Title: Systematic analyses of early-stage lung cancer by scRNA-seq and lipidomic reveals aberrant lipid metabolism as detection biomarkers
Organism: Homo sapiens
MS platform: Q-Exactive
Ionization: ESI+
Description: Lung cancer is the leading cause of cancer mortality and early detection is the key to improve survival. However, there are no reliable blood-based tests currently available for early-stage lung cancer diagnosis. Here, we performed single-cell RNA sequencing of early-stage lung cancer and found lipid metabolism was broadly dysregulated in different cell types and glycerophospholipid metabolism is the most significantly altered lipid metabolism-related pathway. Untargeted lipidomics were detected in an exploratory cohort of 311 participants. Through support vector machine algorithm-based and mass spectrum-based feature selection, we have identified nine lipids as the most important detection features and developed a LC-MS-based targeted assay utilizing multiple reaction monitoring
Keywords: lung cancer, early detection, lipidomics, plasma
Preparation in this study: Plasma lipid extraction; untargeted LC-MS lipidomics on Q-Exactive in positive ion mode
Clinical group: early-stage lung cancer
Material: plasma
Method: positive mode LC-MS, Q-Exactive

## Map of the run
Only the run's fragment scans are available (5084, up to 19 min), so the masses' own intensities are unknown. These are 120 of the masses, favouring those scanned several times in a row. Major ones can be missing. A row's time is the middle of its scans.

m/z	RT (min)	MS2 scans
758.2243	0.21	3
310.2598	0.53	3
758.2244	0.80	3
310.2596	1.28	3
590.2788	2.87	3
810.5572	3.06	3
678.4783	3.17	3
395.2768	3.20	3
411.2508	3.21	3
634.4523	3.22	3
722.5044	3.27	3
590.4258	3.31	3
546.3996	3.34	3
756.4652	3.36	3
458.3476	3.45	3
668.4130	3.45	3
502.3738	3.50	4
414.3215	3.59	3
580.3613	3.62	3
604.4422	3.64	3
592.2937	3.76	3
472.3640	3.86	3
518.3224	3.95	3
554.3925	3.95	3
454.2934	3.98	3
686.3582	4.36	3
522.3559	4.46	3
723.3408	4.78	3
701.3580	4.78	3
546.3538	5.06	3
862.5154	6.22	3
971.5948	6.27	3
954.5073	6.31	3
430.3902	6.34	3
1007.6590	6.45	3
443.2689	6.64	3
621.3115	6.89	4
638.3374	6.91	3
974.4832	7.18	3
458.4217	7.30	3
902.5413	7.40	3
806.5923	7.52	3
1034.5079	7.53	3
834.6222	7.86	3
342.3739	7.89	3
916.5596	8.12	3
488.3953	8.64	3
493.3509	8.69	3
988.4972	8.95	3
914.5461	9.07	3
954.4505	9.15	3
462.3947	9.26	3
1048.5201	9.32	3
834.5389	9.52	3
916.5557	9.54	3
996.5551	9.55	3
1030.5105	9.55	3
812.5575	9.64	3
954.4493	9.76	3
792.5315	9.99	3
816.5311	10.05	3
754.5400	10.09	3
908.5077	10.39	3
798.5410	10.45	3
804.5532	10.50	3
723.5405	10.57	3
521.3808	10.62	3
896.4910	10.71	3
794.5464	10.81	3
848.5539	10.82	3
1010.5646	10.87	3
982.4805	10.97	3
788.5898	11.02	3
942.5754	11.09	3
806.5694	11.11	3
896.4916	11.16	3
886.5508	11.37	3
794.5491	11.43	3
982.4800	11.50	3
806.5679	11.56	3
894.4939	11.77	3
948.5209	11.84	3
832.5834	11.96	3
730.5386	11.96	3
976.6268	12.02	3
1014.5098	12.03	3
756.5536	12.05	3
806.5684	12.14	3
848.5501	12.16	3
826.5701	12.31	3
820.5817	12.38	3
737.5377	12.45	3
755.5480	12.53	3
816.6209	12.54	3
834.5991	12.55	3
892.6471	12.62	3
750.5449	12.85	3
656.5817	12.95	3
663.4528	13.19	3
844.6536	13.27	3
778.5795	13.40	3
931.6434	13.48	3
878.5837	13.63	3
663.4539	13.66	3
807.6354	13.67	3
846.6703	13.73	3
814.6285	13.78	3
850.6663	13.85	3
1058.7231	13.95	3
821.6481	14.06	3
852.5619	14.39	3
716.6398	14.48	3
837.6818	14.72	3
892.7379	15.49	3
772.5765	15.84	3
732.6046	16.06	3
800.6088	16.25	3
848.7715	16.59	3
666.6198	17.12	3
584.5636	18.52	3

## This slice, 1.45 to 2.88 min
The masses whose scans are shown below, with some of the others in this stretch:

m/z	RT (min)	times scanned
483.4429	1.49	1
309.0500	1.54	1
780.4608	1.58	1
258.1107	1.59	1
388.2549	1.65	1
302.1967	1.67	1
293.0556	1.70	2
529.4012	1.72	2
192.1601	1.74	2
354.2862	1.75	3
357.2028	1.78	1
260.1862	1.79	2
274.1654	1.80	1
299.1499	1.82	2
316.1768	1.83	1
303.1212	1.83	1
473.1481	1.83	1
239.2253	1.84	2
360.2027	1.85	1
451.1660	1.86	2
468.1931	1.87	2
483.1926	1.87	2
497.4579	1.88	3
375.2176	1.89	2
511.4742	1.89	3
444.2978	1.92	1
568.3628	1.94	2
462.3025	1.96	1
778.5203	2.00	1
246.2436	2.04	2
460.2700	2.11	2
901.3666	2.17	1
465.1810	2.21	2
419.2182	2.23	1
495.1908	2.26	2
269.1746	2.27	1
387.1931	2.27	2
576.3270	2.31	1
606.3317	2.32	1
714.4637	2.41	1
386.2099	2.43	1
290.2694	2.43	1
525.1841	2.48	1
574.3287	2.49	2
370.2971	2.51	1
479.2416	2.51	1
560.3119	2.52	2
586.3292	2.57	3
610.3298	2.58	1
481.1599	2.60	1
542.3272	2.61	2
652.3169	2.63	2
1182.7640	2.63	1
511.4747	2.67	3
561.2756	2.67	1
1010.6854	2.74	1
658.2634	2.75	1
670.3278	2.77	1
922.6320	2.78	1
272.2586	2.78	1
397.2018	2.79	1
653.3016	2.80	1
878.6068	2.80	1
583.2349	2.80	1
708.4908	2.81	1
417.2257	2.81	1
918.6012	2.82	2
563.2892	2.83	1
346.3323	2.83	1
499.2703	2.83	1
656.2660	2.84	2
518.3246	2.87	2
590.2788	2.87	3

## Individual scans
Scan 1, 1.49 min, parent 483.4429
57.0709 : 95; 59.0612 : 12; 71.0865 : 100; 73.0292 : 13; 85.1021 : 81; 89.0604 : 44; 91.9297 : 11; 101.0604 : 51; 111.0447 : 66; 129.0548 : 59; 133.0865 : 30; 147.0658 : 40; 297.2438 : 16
C30H59O4+; most likely C30H58O4 as [M+H]+. No structure assigned. (p = 0.97).
Annotated peaks:
- 57.0709 C4H9+
- 71.0865 C5H11+
- 73.0292 C3H5O2+
- 85.1021 C6H13+
- 101.0604 C5H9O2+
- 111.0447 C6H7O2+
- 129.0548 C6H9O3+
- 147.0658 C6H11O4+
- 297.2438 C18H33O3+
Ranked candidates for C30H58O4 [M+H]+:
- bis(10-methylundecyl) hexanedioate, CC(C)CCCCCCCCCOC(=O)CCCCC(=O)OCCCCCCCCCC(C)C (24%)
- didodecyl hexanedioate, CCCCCCCCCCCCOC(=O)CCCCC(=O)OCCCCCCCCCCCC (9%)
- bis(2-ethyldecyl) hexanedioate, CCCCCCCCC(CC)COC(=O)CCCCC(=O)OCC(CC)CCCCCCCC (5%)
- bis(2-butyloctyl) hexanedioate, CCCCCCC(CCCC)COC(=O)CCCCC(=O)OCC(CCCC)CCCCCC (4%)
- not listed (58%)

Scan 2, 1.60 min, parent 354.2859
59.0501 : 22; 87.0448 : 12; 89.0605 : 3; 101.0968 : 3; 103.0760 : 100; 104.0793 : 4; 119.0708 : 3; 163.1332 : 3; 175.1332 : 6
C17H40NO6+; most likely C17H36O6 as [M+NH4]+. No structure assigned. (p = 0.95). Class: Organooxygen compounds.
Annotated peaks:
- 59.0501 C3H7O+
- 87.0448 C4H7O2+
- 103.0760 C5H11O2+
- 175.1332 C9H19O3+
Ranked candidates for C17H36O6 [M+NH4]+:
- CCCCOCCOCCOCOCCOCCOCCCC (42%)
- not listed (58%)

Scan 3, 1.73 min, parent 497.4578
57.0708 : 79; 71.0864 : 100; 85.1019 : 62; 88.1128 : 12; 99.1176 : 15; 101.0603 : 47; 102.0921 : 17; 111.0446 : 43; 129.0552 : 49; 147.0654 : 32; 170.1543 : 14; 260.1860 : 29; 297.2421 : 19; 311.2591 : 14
Composition C31H61O4+; not identified further. (p = 0.99). Class: Fatty Acyls.
Annotated peaks:
- 57.0708 C4H9+
- 71.0864 C5H11+
- 85.1019 C6H13+
- 99.1176 C7H15+
- 101.0603 C5H9O2+
- 111.0446 C6H7O2+
- 129.0552 C6H9O3+
- 147.0654 C6H11O4+
- 297.2421 C18H33O3+
- 311.2591 C19H35O3+

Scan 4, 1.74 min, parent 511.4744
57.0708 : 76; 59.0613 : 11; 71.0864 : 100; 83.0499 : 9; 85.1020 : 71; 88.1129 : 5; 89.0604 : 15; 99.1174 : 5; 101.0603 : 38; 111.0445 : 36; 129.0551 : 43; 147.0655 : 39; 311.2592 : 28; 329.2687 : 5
Composition C32H63O4+; not identified further. (p = 0.99).
Annotated peaks:
- 57.0708 C4H9+
- 71.0864 C5H11+
- 83.0499 C5H7O+
- 85.1020 C6H13+
- 99.1174 C7H15+
- 101.0603 C5H9O2+
- 111.0445 C6H7O2+
- 129.0551 C6H9O3+
- 147.0655 C6H11O4+
- 311.2592 C19H35O3+
- 329.2687 C19H37O4+

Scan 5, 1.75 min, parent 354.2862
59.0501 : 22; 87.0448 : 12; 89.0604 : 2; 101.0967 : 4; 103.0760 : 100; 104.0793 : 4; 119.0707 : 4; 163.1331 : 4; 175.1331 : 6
C17H40NO6+; most likely C17H36O6 as [M+NH4]+. No structure assigned. (p = 0.95). Class: Organooxygen compounds.
Annotated peaks:
- 59.0501 C3H7O+
- 87.0448 C4H7O2+
- 103.0760 C5H11O2+
- 175.1331 C9H19O3+
Ranked candidates for C17H36O6 [M+NH4]+:
- CCCCOCCOCCOCOCCOCCOCCCC (42%)
- not listed (58%)

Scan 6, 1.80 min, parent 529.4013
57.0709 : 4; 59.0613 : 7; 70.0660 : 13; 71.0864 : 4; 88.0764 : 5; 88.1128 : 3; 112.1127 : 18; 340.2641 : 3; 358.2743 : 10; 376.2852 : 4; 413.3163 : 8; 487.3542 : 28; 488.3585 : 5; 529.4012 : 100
Tentative: Rocuronium (C32H53N2O4, [M]+), C=CC[N+]1(C2CC3C4CCC5CC(O)C(N6CCOCC6)CC5(C)C4CCC3(C)C2OC(C)=O)CCCC1, or a close isomer.
Annotated peaks:
- 70.0660 C4H8N+
- 88.0764 C4H10NO+
- 112.1127 C7H14N+
- 340.2641 C23H34NO+
- 358.2743 C23H36NO2+
- 376.2852 C23H38NO3+
- 413.3163 C26H41N2O2+
- 487.3542 C29H47N2O4+ loss of C3H6
- 529.4012 C32H53N2O4+ (precursor)

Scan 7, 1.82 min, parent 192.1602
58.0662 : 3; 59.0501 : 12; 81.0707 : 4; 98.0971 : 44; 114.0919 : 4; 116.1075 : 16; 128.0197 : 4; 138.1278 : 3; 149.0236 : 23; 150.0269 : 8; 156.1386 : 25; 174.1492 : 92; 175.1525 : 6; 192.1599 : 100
Tentative: Triisopropanolamine (C9H21NO3, [M+H]+), CC(O)CN(CC(C)O)CC(C)O, or a close isomer.
Annotated peaks:
- 59.0501 C3H7O+
- 81.0707 C6H9+
- 98.0971 C6H12N+
- 114.0919 C6H12NO+
- 116.1075 C6H14NO+ loss of C3H8O2
- 138.1278 C9H16N+ loss of 3 H2O
- 156.1386 C9H18NO+ loss of 2 H2O
- 174.1492 C9H20NO2+ loss of H2O
- 192.1599 C9H22NO3+ (precursor)

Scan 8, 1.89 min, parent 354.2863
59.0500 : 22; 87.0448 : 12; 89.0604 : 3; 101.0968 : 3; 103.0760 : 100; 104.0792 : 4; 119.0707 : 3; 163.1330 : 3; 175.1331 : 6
C17H40NO6+; most likely C17H36O6 as [M+NH4]+. No structure assigned. (p = 0.95). Class: Organooxygen compounds.
Annotated peaks:
- 59.0500 C3H7O+
- 87.0448 C4H7O2+
- 103.0760 C5H11O2+
- 175.1331 C9H19O3+
Ranked candidates for C17H36O6 [M+NH4]+:
- CCCCOCCOCCOCOCCOCCOCCCC (42%)
- not listed (58%)

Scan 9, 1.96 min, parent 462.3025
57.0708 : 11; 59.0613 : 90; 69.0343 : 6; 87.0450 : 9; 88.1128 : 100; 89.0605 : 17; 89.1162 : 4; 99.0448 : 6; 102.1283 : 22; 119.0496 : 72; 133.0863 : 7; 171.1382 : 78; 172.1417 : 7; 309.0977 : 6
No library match. Formula: undetermined. Small ions: 102.1283 C6H16N+, 89.0605 C4H9O2+, 88.1128 C5H14N+, 87.0450 C4H7O2+, 59.0613 C2H7N2+, 57.0708 C4H9+. Possible markers: 89.0605 (polyethylene glycol unit).

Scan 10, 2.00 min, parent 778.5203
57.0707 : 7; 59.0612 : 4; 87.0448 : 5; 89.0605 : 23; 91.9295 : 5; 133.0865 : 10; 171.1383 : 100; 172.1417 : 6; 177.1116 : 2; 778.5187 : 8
Likely CCCCCCCC(=O)OCCOCCOCCOCCOCCOCCOCCOCCOCCOCCOCCOCCOCCOCCO (C36H72O16, [M+NH4]+). (p = 0.70). Class: Fatty Acyls.
Annotated peaks:
- 57.0707 C4H9+ from *CCCC
- 87.0448 C4H7O2+
- 89.0605 C4H9O2+ from *CCOCCO
- 133.0865 C6H13O3+ from *CCOCCOCCO
- 171.1383 C10H19O2+ from *CCOC(=O)CCCCCCC
- 778.5187 C36H76NO16+ (precursor)
Ranked candidates for C36H72O16 [M+NH4]+:
- CCCCCCCC(=O)OCCOCCOCCOCCOCCOCCOCCOCCOCCOCCOCCOCCOCCOCCO (70%)
- CCCCC(CC)C(=O)OCCOCCOCCOCCOCCOCCOCCOCCOCCOCCOCCOCCOCCOCCO (4%)
- not listed (26%)

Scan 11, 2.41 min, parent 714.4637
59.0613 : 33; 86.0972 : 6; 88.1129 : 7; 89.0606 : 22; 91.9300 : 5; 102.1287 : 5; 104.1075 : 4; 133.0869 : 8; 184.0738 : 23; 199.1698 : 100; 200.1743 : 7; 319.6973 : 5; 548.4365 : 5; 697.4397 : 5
Tentative composition C34H68NO14+. (p = 0.55).
Annotated peaks:
- 86.0972 C5H12N+
- 88.1129 C5H14N+
- 89.0606 C4H9O2+
- 102.1287 C6H16N+
- 104.1075 C5H14NO+
- 133.0869 C6H13O3+
- 199.1698 C12H23O2+
- 548.4365 C33H58NO5+
- 697.4397 C34H65O14+ loss of NH3
Ranked candidates for C34H64O14 [M+NH4]+:
- CCCCCCCCCC(=O)OCCOCCOCCOCCOCCOCCOCCOCCOCCOC(=O)CCCCC(=O)O (13%)
- not listed (87%)

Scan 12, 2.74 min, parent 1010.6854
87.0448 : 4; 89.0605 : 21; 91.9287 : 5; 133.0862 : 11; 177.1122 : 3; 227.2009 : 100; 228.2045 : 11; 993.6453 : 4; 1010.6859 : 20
C48H100NO20+; most likely C48H96O20 as [M+NH4]+. No structure assigned. (p = 0.88).
Annotated peaks:
- 87.0448 C4H7O2+
- 89.0605 C4H9O2+
- 133.0862 C6H13O3+
- 227.2009 C14H27O2+
- 1010.6859 C48H100NO20+ (precursor)
Ranked candidates for C48H96O20 [M+NH4]+:
- CCCCCCCCCCCC(=O)OCCOCCOCCOCCOCCOCCOCCOCCOCCOCCOCCOCCOCCOCCOCCOCCOCCOCCO (in silico) (19%)
- not listed (81%)

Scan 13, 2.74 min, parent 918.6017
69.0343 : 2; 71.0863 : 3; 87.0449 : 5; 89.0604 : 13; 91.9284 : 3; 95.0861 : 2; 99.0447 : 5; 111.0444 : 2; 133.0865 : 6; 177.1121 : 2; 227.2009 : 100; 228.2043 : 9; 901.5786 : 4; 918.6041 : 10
Tentative composition C44H88NO18+. (p = 0.61).
Annotated peaks:
- 87.0449 C4H7O2+
- 89.0604 C4H9O2+
- 99.0447 C5H7O2+
- 133.0865 C6H13O3+
- 227.2009 C14H27O2+
- 901.5786 C44H85O18+ loss of NH3
- 918.6041 C44H88NO18+ (precursor)

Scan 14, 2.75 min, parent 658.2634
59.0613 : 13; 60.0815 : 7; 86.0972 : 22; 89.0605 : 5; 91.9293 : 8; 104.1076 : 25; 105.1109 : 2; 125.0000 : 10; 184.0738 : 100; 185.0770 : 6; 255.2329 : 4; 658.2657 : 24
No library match. Formula: undetermined. Small ions: 104.1076 C5H14NO+, 89.0605 C4H9O2+, 86.0972 C5H12N+, 60.0815 C3H10N+, 59.0613 C2H7N2+. Possible markers: 104.1076 (choline).

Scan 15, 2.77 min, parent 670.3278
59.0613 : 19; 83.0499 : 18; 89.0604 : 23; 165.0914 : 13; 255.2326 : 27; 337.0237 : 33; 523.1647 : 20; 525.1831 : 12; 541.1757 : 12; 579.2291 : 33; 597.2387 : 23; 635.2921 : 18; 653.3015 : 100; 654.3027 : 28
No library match. Formula candidates: C34H48N5O7S+ 0.10. Losses from the precursor: NH3 to 653.3015, H2O + NH3 to 635.2921. Small ions: 89.0604 C4H9O2+, 59.0613 C2H7N2+. Possible markers: 89.0604 (polyethylene glycol unit).

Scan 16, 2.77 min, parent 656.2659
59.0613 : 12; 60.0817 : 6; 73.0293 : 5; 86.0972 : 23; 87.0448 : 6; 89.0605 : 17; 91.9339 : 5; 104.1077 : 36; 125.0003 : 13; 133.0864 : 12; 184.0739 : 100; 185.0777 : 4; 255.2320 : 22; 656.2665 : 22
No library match. Formula: undetermined. Small ions: 104.1077 C5H14NO+, 89.0605 C4H9O2+, 87.0448 C4H7O2+, 86.0972 C5H12N+, 60.0817 C3H10N+, 59.0613 C2H7N2+. Possible markers: 104.1077 (choline), 89.0605 (polyethylene glycol unit).

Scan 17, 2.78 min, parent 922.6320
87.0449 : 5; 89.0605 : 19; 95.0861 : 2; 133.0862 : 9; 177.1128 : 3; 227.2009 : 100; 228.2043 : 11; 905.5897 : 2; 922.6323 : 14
Tentatively CCCCCCCCCCCC(=O)OCCOCCOCCOCCOCCOCCOCCOCCOCCOCCOCCOCCOCCOCCOCCOCCO or a related isomer (C44H88O18, [M+NH4]+). (p = 0.53).
Annotated peaks:
- 87.0449 C4H7O2+
- 89.0605 C4H9O2+
- 133.0862 C6H13O3+
- 227.2009 C14H27O2+
- 922.6323 C44H92NO18+ (precursor)

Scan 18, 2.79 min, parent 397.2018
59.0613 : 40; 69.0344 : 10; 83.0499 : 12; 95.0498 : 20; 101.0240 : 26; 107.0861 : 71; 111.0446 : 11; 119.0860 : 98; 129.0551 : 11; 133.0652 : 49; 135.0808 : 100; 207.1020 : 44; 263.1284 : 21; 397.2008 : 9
C24H29O5+; most likely C24H28O5 as [M+H]+. No structure assigned. (p = 0.74).
Annotated peaks:
- 69.0344 C4H5O+
- 83.0499 C5H7O+
- 95.0498 C6H7O+
- 101.0240 C4H5O3+
- 107.0861 C8H11+
- 111.0446 C6H7O2+
- 119.0860 C9H11+
- 129.0551 C6H9O3+
- 133.0652 C9H9O+
- 135.0808 C9H11O+
- 207.1020 C12H15O3+
- 263.1284 C15H19O4+
- 397.2008 C24H29O5+ (precursor)

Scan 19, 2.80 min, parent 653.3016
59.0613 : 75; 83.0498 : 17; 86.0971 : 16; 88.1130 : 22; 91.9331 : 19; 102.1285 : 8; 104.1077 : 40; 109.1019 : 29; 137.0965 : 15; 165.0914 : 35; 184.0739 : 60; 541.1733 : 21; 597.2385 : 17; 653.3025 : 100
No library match. Formula candidates: C40H42N2NaO5+ 0.13. Losses from the precursor: C4H8 to 597.2385. Small ions: 109.1019 C8H13+, 104.1077 C5H14NO+, 102.1285 C6H16N+, 88.1130 C5H14N+, 86.0971 C5H12N+, 59.0613 C2H7N2+. Possible markers: 104.1077 (choline).

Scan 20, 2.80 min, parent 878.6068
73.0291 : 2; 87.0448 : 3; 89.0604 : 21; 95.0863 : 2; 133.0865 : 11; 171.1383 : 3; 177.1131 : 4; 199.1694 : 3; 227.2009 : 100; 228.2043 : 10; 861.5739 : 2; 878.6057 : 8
Likely CCCCCCCCCCCC(=O)OCCOCCOCCOCCOCCOCCOCCOCCOCCOCCOCCOCCOCCOCCOCCO or a close isomer (C42H84O17, [M+NH4]+). (p = 0.75). Class: Fatty Acyls.
Annotated peaks:
- 89.0604 C4H9O2+
- 133.0865 C6H13O3+
- 177.1131 C8H17O4+
- 227.2009 C14H27O2+
- 878.6057 C42H88NO17+ (precursor)

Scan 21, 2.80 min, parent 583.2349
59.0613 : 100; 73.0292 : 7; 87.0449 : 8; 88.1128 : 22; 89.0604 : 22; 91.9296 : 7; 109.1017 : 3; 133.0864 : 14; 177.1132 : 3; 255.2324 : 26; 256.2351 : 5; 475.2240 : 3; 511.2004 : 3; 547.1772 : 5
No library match. Formula: undetermined. Small ions: 89.0604 C4H9O2+, 88.1128 C5H14N+, 87.0449 C4H7O2+, 73.0292 C3H5O2+, 59.0613 C2H7N2+. Possible markers: 89.0604 (polyethylene glycol unit).

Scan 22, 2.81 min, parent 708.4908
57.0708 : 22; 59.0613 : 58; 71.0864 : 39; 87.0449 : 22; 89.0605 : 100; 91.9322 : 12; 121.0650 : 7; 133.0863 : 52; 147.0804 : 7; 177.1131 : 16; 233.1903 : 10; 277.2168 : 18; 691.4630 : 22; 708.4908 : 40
Tentative composition C36H70NO12+. (p = 0.61).
Annotated peaks:
- 57.0708 C4H9+
- 71.0864 C5H11+
- 87.0449 C4H7O2+
- 89.0605 C4H9O2+
- 121.0650 C8H9O+
- 133.0863 C6H13O3+
- 147.0804 C10H11O+
- 177.1131 C8H17O4+
- 233.1903 C16H25O+
- 277.2168 C18H29O2+
- 691.4630 C36H67O12+ loss of NH3
- 708.4908 C36H70NO12+ (precursor)
Ranked candidates for C36H66O12 [M+NH4]+:
- Octoxynol-11, CC(C)(C)CC(C)(C)c1ccc(OCCOCCOCCOCCOCCOCCOCCOCCOCCOCCOCCO)cc1 (44%)
- CCCCCCCCc1ccc(OCCOCCOCCOCCOCCOCCOCCOCCOCCOCCOCCO)cc1 (4%)
- not listed (52%)

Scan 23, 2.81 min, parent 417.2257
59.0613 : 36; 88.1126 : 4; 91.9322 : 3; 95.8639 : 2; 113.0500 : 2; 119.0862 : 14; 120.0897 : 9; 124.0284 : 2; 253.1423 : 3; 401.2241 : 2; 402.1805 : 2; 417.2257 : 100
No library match. Formula: undetermined. Small ions: 119.0862 C9H11+, 88.1126 C5H14N+, 59.0613 C2H7N2+.

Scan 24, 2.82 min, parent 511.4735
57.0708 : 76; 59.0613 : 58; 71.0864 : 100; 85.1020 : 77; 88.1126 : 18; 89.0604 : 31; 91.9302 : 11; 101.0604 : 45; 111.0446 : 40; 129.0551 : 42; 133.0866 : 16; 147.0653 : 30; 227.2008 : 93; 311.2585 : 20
Composition C32H63O4+; not identified further. A better scan would help confirm this. (p = 0.96).
Annotated peaks:
- 57.0708 C4H9+
- 71.0864 C5H11+
- 85.1020 C6H13+
- 101.0604 C5H9O2+
- 111.0446 C6H7O2+
- 129.0551 C6H9O3+
- 147.0653 C6H11O4+
- 227.2008 C14H27O2+
- 311.2585 C19H35O3+

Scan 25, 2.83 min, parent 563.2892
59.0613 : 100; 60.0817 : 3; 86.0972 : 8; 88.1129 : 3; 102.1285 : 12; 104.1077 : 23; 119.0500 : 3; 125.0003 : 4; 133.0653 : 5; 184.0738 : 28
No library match. Formula: undetermined. Small ions: 104.1077 C5H14NO+, 102.1285 C6H16N+, 86.0972 C5H12N+, 59.0613 C2H7N2+. Possible markers: 104.1077 (choline).

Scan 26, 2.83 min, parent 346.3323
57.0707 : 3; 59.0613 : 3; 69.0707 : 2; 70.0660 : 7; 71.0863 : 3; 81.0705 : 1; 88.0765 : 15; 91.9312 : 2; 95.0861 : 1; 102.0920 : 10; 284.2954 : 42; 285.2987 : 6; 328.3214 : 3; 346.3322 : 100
Tentatively 2-[2-(2-hydroxyethoxy)ethyl-tetradecylamino]ethanol, CCCCCCCCCCCCCCN(CCO)CCOCCO or a related isomer (C20H43NO3, [M+H]+). (p = 0.53).
Annotated peaks:
- 57.0707 C4H9+
- 69.0707 C5H9+
- 70.0660 C4H8N+
- 71.0863 C5H11+
- 88.0765 C4H10NO+
- 102.0920 C5H12NO+
- 284.2954 C18H38NO+ loss of C2H6O2
- 328.3214 C20H42NO2+ loss of H2O
- 346.3322 C20H44NO3+ (precursor)

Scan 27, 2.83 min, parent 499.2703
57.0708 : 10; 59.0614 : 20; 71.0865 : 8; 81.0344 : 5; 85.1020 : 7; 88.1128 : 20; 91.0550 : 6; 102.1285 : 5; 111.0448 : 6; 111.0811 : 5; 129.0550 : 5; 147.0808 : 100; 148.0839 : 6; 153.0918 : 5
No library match. Formula: undetermined. Small ions: 102.1285 C6H16N+, 91.0550 C7H7+, 88.1128 C5H14N+, 85.1020 C6H13+, 71.0865 C5H11+, 59.0614 C2H7N2+, 57.0708 C4H9+.

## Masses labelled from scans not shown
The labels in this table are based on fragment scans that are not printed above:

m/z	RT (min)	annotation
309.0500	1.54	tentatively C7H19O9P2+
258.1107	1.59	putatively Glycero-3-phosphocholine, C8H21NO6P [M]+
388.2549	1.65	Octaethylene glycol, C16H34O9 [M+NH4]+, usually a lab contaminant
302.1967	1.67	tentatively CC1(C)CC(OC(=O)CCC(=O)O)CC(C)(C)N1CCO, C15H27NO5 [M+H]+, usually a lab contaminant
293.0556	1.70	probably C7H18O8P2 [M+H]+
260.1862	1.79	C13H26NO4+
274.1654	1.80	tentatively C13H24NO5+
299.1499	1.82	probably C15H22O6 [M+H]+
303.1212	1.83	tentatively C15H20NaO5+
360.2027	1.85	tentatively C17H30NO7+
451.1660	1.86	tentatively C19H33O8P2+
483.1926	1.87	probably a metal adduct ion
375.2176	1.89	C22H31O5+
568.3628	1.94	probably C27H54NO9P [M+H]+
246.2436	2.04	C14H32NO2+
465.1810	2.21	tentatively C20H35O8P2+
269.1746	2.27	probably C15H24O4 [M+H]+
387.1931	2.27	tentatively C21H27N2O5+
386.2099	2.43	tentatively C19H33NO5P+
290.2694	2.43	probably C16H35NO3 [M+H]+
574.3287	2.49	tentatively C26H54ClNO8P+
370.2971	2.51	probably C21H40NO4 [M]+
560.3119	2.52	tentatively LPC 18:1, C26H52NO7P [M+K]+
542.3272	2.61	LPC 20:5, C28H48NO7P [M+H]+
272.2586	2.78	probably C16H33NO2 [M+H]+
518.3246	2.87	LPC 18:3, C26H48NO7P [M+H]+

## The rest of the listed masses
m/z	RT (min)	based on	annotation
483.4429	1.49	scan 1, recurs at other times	probably C30H58O4 [M+H]+ (perhaps background, or a peak's tail)
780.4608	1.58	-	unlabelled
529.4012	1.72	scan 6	tentatively Rocuronium or an isomer, C32H53N2O4 [M]+
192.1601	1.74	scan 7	tentatively Triisopropanolamine or an isomer, C9H21NO3 [M+H]+, usually a lab contaminant
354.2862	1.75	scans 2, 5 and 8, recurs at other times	probably C17H36O6 [M+NH4]+ (perhaps background, or a peak's tail)
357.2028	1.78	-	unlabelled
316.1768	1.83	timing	probably [M+NH4]+ of the molecule that gives 299.1499 (C15H22O6)
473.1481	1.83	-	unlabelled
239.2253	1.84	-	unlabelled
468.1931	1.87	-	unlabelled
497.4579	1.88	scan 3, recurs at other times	C31H61O4+ (perhaps background, or a peak's tail)
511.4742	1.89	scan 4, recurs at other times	C32H63O4+ (perhaps background, or a peak's tail)
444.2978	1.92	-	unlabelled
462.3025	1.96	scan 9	unlabelled
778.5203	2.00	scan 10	likely CCCCCCCC(=O)OCCOCCOCCOCCOCCOCCOCCOCCOCCOCCOCCOCCOCCOCCO, C36H72O16 [M+NH4]+, usually a lab contaminant
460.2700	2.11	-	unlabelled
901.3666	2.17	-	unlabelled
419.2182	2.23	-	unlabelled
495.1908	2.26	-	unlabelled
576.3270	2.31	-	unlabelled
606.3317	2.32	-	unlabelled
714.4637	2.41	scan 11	tentatively C34H68NO14+
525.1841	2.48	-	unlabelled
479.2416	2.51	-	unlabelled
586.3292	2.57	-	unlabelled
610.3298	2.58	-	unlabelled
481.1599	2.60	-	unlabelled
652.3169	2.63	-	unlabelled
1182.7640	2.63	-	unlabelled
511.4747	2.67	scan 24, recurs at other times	probably C32H63O4+ (perhaps background, or a peak's tail)
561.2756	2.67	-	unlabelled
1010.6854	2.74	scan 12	probably C48H96O20 [M+NH4]+
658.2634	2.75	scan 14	unlabelled
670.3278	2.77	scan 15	unlabelled
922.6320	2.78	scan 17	tentatively CCCCCCCCCCCC(=O)OCCOCCOCCOCCOCCOCCOCCOCCOCCOCCOCCOCCOCCOCCOCCOCCO or an isomer, C44H88O18 [M+NH4]+, usually a lab contaminant
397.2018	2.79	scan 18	probably C24H28O5 [M+H]+
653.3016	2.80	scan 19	unlabelled
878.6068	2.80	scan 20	likely CCCCCCCCCCCC(=O)OCCOCCOCCOCCOCCOCCOCCOCCOCCOCCOCCOCCOCCOCCOCCO or an isomer, C42H84O17 [M+NH4]+, usually a lab contaminant
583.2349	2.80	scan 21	unlabelled
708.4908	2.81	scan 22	tentatively C36H70NO12+
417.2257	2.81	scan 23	unlabelled
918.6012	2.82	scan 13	tentatively C44H88NO18+
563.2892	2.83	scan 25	unlabelled
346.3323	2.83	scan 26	tentatively 2-[2-(2-hydroxyethoxy)ethyl-tetradecylamino]ethanol or an isomer, C20H43NO3 [M+H]+, usually a lab contaminant
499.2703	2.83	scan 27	unlabelled
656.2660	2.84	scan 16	unlabelled
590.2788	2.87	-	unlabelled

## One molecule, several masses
- At 1.82 min, 2 masses probably come from one molecule, C15H22O6: 299.1499 [M+H]+ and 316.1768 [M+NH4]+.